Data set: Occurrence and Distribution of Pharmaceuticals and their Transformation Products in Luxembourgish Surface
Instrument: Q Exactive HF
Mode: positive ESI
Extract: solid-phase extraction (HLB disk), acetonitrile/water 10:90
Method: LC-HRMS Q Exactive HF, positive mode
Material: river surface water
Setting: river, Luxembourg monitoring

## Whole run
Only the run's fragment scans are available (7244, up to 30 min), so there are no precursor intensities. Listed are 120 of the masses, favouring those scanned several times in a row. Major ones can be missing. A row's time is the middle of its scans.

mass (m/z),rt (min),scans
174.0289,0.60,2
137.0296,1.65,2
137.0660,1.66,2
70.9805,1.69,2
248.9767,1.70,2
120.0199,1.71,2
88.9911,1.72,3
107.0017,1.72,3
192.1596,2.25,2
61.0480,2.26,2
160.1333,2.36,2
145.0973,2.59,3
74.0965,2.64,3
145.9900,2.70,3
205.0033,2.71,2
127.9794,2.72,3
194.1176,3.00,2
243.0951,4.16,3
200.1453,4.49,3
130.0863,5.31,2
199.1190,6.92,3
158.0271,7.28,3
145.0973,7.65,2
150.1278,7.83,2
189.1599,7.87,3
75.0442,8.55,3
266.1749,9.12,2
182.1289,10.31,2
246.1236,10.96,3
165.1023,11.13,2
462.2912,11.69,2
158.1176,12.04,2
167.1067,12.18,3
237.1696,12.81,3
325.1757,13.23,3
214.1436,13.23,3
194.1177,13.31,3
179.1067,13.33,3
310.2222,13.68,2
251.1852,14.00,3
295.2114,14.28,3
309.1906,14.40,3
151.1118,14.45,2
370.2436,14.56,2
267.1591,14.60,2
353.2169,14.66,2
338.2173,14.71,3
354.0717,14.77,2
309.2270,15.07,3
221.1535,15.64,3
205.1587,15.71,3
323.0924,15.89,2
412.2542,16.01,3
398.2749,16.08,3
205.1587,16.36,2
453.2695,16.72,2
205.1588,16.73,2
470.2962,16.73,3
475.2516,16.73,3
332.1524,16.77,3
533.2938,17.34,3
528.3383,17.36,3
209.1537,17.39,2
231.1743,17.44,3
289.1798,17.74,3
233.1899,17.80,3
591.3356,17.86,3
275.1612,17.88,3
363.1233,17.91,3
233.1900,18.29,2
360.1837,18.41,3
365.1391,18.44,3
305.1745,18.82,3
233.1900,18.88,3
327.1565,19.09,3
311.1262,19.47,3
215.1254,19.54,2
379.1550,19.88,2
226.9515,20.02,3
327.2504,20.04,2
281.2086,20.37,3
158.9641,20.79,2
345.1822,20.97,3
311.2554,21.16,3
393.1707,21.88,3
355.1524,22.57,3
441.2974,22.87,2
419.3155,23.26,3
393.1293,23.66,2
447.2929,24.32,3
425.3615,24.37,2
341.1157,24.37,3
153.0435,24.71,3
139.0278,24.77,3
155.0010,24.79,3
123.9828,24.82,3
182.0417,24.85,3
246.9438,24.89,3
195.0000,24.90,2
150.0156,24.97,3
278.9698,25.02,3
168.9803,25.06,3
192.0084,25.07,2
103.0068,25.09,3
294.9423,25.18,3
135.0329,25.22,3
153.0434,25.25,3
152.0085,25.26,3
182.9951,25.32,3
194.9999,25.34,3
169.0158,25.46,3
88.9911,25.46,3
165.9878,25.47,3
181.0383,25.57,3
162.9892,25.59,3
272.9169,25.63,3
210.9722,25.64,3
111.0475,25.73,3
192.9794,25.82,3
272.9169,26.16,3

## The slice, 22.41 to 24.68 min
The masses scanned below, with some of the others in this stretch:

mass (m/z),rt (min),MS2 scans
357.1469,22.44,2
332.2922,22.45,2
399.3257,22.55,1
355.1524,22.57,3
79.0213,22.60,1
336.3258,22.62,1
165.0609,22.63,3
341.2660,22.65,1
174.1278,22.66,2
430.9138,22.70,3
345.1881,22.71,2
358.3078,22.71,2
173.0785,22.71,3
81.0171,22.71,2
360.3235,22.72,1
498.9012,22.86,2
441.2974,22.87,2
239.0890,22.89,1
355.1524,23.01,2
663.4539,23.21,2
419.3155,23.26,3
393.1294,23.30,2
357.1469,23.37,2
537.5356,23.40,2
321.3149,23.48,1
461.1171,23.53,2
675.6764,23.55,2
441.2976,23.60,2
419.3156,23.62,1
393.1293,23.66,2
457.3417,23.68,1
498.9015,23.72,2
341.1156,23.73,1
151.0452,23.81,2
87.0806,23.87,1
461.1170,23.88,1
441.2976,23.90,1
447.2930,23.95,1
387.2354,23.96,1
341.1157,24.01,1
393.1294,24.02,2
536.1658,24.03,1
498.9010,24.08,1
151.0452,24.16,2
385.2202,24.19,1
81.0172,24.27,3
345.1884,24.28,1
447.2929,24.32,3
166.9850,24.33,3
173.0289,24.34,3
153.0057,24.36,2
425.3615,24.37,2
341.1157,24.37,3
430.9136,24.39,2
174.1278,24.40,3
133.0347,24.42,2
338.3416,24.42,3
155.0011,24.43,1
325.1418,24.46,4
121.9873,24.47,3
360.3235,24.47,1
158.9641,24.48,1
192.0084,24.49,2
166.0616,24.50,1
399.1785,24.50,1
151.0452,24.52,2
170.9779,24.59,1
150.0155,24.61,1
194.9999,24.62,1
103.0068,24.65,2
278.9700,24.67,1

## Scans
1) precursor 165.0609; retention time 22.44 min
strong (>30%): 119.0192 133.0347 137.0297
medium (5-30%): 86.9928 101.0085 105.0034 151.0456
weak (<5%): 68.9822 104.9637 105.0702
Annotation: Reads as magnesium adduct ion (MgC4H13O5+).

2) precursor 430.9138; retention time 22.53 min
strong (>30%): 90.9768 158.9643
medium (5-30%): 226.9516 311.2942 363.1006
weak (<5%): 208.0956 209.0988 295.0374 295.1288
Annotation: Likely salt cluster ion.

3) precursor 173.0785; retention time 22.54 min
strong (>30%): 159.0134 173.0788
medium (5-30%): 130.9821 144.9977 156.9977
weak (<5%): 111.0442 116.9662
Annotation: Best ion formula, uncertain: C6H14NaO4+. This ion alone may not settle the call. Some main peaks are unassigned, so the spectrum may be mixed.

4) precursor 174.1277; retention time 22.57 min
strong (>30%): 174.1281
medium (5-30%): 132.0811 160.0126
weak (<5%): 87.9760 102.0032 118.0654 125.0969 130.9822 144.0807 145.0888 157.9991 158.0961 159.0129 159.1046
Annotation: [M+H]+ of C12H15N; best candidate, uncertain: 2,2,4-Trimethyl-1,2-dihydroquinoline, CC1=CC(C)(C)Nc2ccccc21.
Peak assignments: 118.0654: C8H8N+; 132.0811: C9H10N+; 144.0807: C10H10N+; 145.0888: C10H11N+•; 158.0961: C11H12N+; 159.1046: C11H13N+•; 174.1281: precursor
Ranked candidates for C12H15N [M+H]+: 2,2,4-Trimethyl-1,2-dihydroquinoline, CC1=CC(C)(C)Nc2ccccc21 67%; other 33%

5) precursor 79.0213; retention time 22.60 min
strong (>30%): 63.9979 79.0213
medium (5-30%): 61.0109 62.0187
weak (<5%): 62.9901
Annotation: C2H6OS, seen as [M+H]+; assigned to Dimethyl sulfoxide, C[S+](C)[O-].
Peak assignments: 61.0109: C2H5S+; 79.0213: precursor
Ranked candidates for C2H6OS [M+H]+: Dimethyl sulfoxide, C[S+](C)[O-] 90%; other 10%

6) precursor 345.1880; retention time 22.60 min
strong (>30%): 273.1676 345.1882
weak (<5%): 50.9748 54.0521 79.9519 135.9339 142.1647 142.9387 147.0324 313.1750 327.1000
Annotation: Likely formula C15H30O7 ([M+Na]+, ion C15H30NaO7+). A better scan would help confirm this.
Peak assignments: 273.1676: C12H26NaO5+; 345.1882: precursor
Ranked candidates for C15H30O7 [M+Na]+: CCCCOCCOCCOCCOCCOCCC(=O)O 8%; CC(O)COC(C)COC(C)COC(C)COCCC(=O)O 8%; CC(O)COC(C)COC(C)COC(C)COC(C)C(=O)O (in silico) 5%; other 79%

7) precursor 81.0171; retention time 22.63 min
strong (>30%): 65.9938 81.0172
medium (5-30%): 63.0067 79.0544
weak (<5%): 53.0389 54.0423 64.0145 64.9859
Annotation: Mass differences fit H2O to 63.0067.

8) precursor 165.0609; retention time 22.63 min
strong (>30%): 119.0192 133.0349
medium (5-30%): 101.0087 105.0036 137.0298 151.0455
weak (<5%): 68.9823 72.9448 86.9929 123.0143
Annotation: Reads as magnesium adduct ion (MgC4H13O5+).

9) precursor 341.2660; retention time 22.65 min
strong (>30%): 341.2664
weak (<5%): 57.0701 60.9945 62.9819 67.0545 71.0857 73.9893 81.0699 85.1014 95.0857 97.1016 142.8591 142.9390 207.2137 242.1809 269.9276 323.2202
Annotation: Fragments with one fitting formula: 97.1016 C7H13+, 95.0857 C7H11+, 85.1014 C6H13+, 81.0699 C6H9+, 71.0857 C5H11+, 67.0545 C5H7+, 57.0701 C4H9+. Tentative formulas, best first: C18H38NaO4+, score 0.09.

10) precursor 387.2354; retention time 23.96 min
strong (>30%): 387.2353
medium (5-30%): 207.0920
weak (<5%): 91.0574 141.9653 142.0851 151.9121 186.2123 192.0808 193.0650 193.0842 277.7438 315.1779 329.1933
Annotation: Best ion formula, uncertain: C18H36NaO7+.

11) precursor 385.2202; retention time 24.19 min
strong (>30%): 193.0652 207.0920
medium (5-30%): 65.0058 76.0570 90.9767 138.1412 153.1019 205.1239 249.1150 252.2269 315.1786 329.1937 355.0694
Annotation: Best ion formula, uncertain: C18H34NaO7+. This ion alone may not settle the call. Some main peaks are unassigned, so the spectrum may be mixed.

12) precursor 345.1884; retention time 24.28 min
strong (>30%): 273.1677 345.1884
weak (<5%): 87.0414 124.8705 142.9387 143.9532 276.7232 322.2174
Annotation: Best ion formula, uncertain: C15H30NaO7+. A better scan would help confirm this.
Peak assignments: 273.1677: C12H26NaO5+; 345.1884: precursor

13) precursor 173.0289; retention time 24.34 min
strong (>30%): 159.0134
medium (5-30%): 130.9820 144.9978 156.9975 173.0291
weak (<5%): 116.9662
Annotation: Reads as magnesium adduct ion (MgC4H6N4ONa+). A better scan would help confirm this.

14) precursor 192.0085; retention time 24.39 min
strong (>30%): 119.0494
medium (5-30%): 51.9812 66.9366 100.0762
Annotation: Likely inorganic or metal-containing ion. A better scan would help confirm this.

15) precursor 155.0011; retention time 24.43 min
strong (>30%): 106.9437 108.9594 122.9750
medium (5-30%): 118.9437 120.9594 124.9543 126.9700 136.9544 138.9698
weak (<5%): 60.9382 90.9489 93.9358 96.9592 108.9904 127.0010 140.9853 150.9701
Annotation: Mass differences fit CH4O to 122.9750, C2H6O to 108.9594.

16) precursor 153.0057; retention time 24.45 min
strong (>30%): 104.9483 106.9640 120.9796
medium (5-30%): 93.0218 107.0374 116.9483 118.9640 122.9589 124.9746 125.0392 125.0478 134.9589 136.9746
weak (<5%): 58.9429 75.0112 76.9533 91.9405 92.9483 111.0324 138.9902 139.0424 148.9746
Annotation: Likely inorganic or metal-containing ion.

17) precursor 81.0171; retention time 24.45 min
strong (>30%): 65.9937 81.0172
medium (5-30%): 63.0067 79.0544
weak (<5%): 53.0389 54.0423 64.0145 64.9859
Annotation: Mass differences fit H2O to 63.0067.

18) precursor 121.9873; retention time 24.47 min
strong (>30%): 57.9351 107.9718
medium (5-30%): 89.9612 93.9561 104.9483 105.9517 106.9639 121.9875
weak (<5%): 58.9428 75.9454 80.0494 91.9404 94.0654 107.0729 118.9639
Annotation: Likely inorganic or metal-containing ion.

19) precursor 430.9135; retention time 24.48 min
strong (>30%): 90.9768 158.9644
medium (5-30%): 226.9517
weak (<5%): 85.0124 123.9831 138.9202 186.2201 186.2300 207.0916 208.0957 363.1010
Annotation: Likely salt cluster ion.

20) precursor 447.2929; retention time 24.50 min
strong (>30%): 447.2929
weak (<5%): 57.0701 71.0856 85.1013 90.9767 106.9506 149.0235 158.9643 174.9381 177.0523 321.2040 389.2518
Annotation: Fragments with one fitting formula: 85.1013 C6H13+, 71.0856 C5H11+, 57.0701 C4H9+.

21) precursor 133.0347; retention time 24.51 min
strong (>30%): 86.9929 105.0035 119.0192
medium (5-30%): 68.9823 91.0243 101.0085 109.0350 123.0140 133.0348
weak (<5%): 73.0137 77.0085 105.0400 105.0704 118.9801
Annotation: Reads as magnesium adduct ion (MgC3H9O4+).

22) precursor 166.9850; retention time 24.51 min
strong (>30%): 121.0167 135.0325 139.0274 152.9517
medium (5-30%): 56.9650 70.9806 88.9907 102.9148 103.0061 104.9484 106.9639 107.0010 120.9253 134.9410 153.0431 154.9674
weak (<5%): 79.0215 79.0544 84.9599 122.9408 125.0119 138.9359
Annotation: Likely inorganic or metal-containing ion. A better scan would help confirm this.

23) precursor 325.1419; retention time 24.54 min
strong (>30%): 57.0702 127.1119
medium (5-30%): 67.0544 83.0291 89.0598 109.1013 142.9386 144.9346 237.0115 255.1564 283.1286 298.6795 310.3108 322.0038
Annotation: Best ion formula, uncertain: C20H21O4+. May be an in-source fragment.
Peak assignments: 57.0702: C4H9+; 67.0544: C5H7+; 109.1013: C8H13+; 127.1119: C8H15O+

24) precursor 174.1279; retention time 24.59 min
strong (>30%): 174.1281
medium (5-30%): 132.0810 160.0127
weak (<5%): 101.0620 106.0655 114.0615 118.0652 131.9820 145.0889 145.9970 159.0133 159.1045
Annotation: [M+H]+ of C12H15N; best candidate, uncertain: 2,2,4-Trimethyl-1,2-dihydroquinoline, CC1=CC(C)(C)Nc2ccccc21.
Peak assignments: 106.0655: C7H8N+; 118.0652: C8H8N+; 132.0810: C9H10N+; 145.0889: C10H11N+•; 159.1045: C11H13N+•; 174.1281: precursor
Ranked candidates for C12H15N [M+H]+: 2,2,4-Trimethyl-1,2-dihydroquinoline, CC1=CC(C)(C)Nc2ccccc21 67%; other 33%

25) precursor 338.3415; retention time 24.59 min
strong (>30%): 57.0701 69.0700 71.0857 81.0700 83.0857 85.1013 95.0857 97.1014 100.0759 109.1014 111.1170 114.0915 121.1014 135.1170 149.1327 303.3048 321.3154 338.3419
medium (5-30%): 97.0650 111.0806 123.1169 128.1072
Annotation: Likely formula C22H43NO ([M+H]+, ion C22H44NO+). Likely class: Fatty Acyls.
Peak assignments: 57.0701: C4H9+; 69.0700: C5H9+; 71.0857: C5H11+; 81.0700: C6H9+; 83.0857: C6H11+; 85.1013: C6H13+; 95.0857: C7H11+; 97.0650: C6H9O+; 97.1014: C7H13+; 100.0759: C5H10NO+; 109.1014: C8H13+; 111.0806: C7H11O+; 111.1170: C8H15+; 114.0915: C6H12NO+; 121.1014: C9H13+; 123.1169: C9H15+; 128.1072: C7H14NO+; 135.1170: C10H15+; 149.1327: C11H17+; 303.3048: C22H39+; 321.3154: C22H41O+; 338.3419: precursor

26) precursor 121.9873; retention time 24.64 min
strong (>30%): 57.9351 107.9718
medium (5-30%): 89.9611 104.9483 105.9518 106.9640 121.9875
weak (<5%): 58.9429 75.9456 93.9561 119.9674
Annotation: Likely inorganic or metal-containing ion.

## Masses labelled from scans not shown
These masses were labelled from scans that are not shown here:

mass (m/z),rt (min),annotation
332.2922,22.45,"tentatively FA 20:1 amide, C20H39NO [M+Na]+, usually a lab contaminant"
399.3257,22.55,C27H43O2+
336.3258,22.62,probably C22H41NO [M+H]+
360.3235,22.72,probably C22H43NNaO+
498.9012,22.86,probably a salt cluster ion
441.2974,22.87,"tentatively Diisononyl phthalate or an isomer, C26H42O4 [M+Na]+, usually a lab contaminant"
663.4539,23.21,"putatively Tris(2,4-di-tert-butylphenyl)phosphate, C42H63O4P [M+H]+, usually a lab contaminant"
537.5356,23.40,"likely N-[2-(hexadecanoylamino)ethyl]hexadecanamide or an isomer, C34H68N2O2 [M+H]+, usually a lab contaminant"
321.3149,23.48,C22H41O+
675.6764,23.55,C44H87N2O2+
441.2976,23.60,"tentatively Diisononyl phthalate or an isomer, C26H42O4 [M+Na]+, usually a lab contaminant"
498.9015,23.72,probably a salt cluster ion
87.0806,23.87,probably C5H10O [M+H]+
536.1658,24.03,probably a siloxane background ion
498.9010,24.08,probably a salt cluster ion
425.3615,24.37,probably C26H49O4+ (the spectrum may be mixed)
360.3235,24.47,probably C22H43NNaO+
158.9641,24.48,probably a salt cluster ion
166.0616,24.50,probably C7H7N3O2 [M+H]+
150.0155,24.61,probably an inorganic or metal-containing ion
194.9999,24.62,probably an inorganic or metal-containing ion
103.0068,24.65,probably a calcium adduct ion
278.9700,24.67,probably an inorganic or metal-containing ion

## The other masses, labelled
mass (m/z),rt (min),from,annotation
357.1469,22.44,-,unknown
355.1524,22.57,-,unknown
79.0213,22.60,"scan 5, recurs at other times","Dimethyl sulfoxide, C2H6OS [M+H]+, usually a lab contaminant (perhaps background, or a peak's tail)"
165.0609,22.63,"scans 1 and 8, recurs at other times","probably a magnesium adduct ion (perhaps background, or a peak's tail)"
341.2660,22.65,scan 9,unknown
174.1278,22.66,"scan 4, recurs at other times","tentatively 2,2,4-Trimethyl-1,2-dihydroquinoline, C12H15N [M+H]+, usually a lab contaminant (perhaps background, or a peak's tail)"
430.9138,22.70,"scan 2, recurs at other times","probably a salt cluster ion (perhaps background, or a peak's tail)"
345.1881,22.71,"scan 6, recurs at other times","probably C15H30O7 [M+Na]+ (perhaps background, or a peak's tail)"
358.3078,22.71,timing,probably [M+Na]+ of the molecule that gives 336.3258 (C22H41NO)
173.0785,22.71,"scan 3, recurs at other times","tentatively C6H14NaO4+ (the spectrum may be mixed) (perhaps background, or a peak's tail)"
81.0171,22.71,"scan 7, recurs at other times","unknown (perhaps background, or a peak's tail)"
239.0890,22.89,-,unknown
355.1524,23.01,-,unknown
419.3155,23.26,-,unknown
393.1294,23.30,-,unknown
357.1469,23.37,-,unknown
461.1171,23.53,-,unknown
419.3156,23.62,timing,"probably [M+H]+ of the molecule that gives 441.2976 (tentatively Diisononyl phthalate or an isomer), usually a lab contaminant"
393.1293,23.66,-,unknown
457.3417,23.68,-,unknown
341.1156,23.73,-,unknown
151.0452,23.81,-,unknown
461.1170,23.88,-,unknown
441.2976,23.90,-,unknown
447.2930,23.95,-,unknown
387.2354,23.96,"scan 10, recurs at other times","tentatively C18H36NaO7+ (perhaps background, or a peak's tail)"
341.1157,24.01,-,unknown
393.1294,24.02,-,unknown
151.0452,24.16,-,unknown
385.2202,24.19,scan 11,tentatively C18H34NaO7+ (the spectrum may be mixed)
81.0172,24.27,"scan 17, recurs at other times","unknown (perhaps background, or a peak's tail)"
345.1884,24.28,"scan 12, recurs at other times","tentatively C15H30NaO7+ (perhaps background, or a peak's tail)"
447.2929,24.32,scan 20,unknown
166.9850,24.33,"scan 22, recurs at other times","probably an inorganic or metal-containing ion (perhaps background, or a peak's tail)"
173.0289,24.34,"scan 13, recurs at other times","probably a magnesium adduct ion (perhaps background, or a peak's tail)"
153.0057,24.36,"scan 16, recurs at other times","probably an inorganic or metal-containing ion (perhaps background, or a peak's tail)"
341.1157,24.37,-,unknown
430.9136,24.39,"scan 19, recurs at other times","probably a salt cluster ion (perhaps background, or a peak's tail)"
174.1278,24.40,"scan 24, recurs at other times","tentatively 2,2,4-Trimethyl-1,2-dihydroquinoline, C12H15N [M+H]+, usually a lab contaminant (perhaps background, or a peak's tail)"
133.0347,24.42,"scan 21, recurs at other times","probably a magnesium adduct ion (perhaps background, or a peak's tail)"
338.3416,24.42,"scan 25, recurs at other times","probably C22H43NO [M+H]+ (perhaps background, or a peak's tail)"
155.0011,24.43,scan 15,unknown
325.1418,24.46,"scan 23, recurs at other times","tentatively C20H21O4+ (perhaps background, or a peak's tail)"
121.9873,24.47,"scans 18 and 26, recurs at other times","probably an inorganic or metal-containing ion (perhaps background, or a peak's tail)"
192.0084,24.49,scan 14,probably an inorganic or metal-containing ion
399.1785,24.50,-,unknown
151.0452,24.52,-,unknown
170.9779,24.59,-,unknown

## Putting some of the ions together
- At 22.62 min, 2 masses probably come from one molecule, C22H41NO: 336.3258 [M+H]+ and 358.3078 [M+Na]+.
- At 23.60 min, 2 masses probably come from one molecule, tentatively Diisononyl phthalate or an isomer (C26H42O4), usually a lab contaminant: 441.2976 [M+Na]+ and 419.3156 [M+H]+.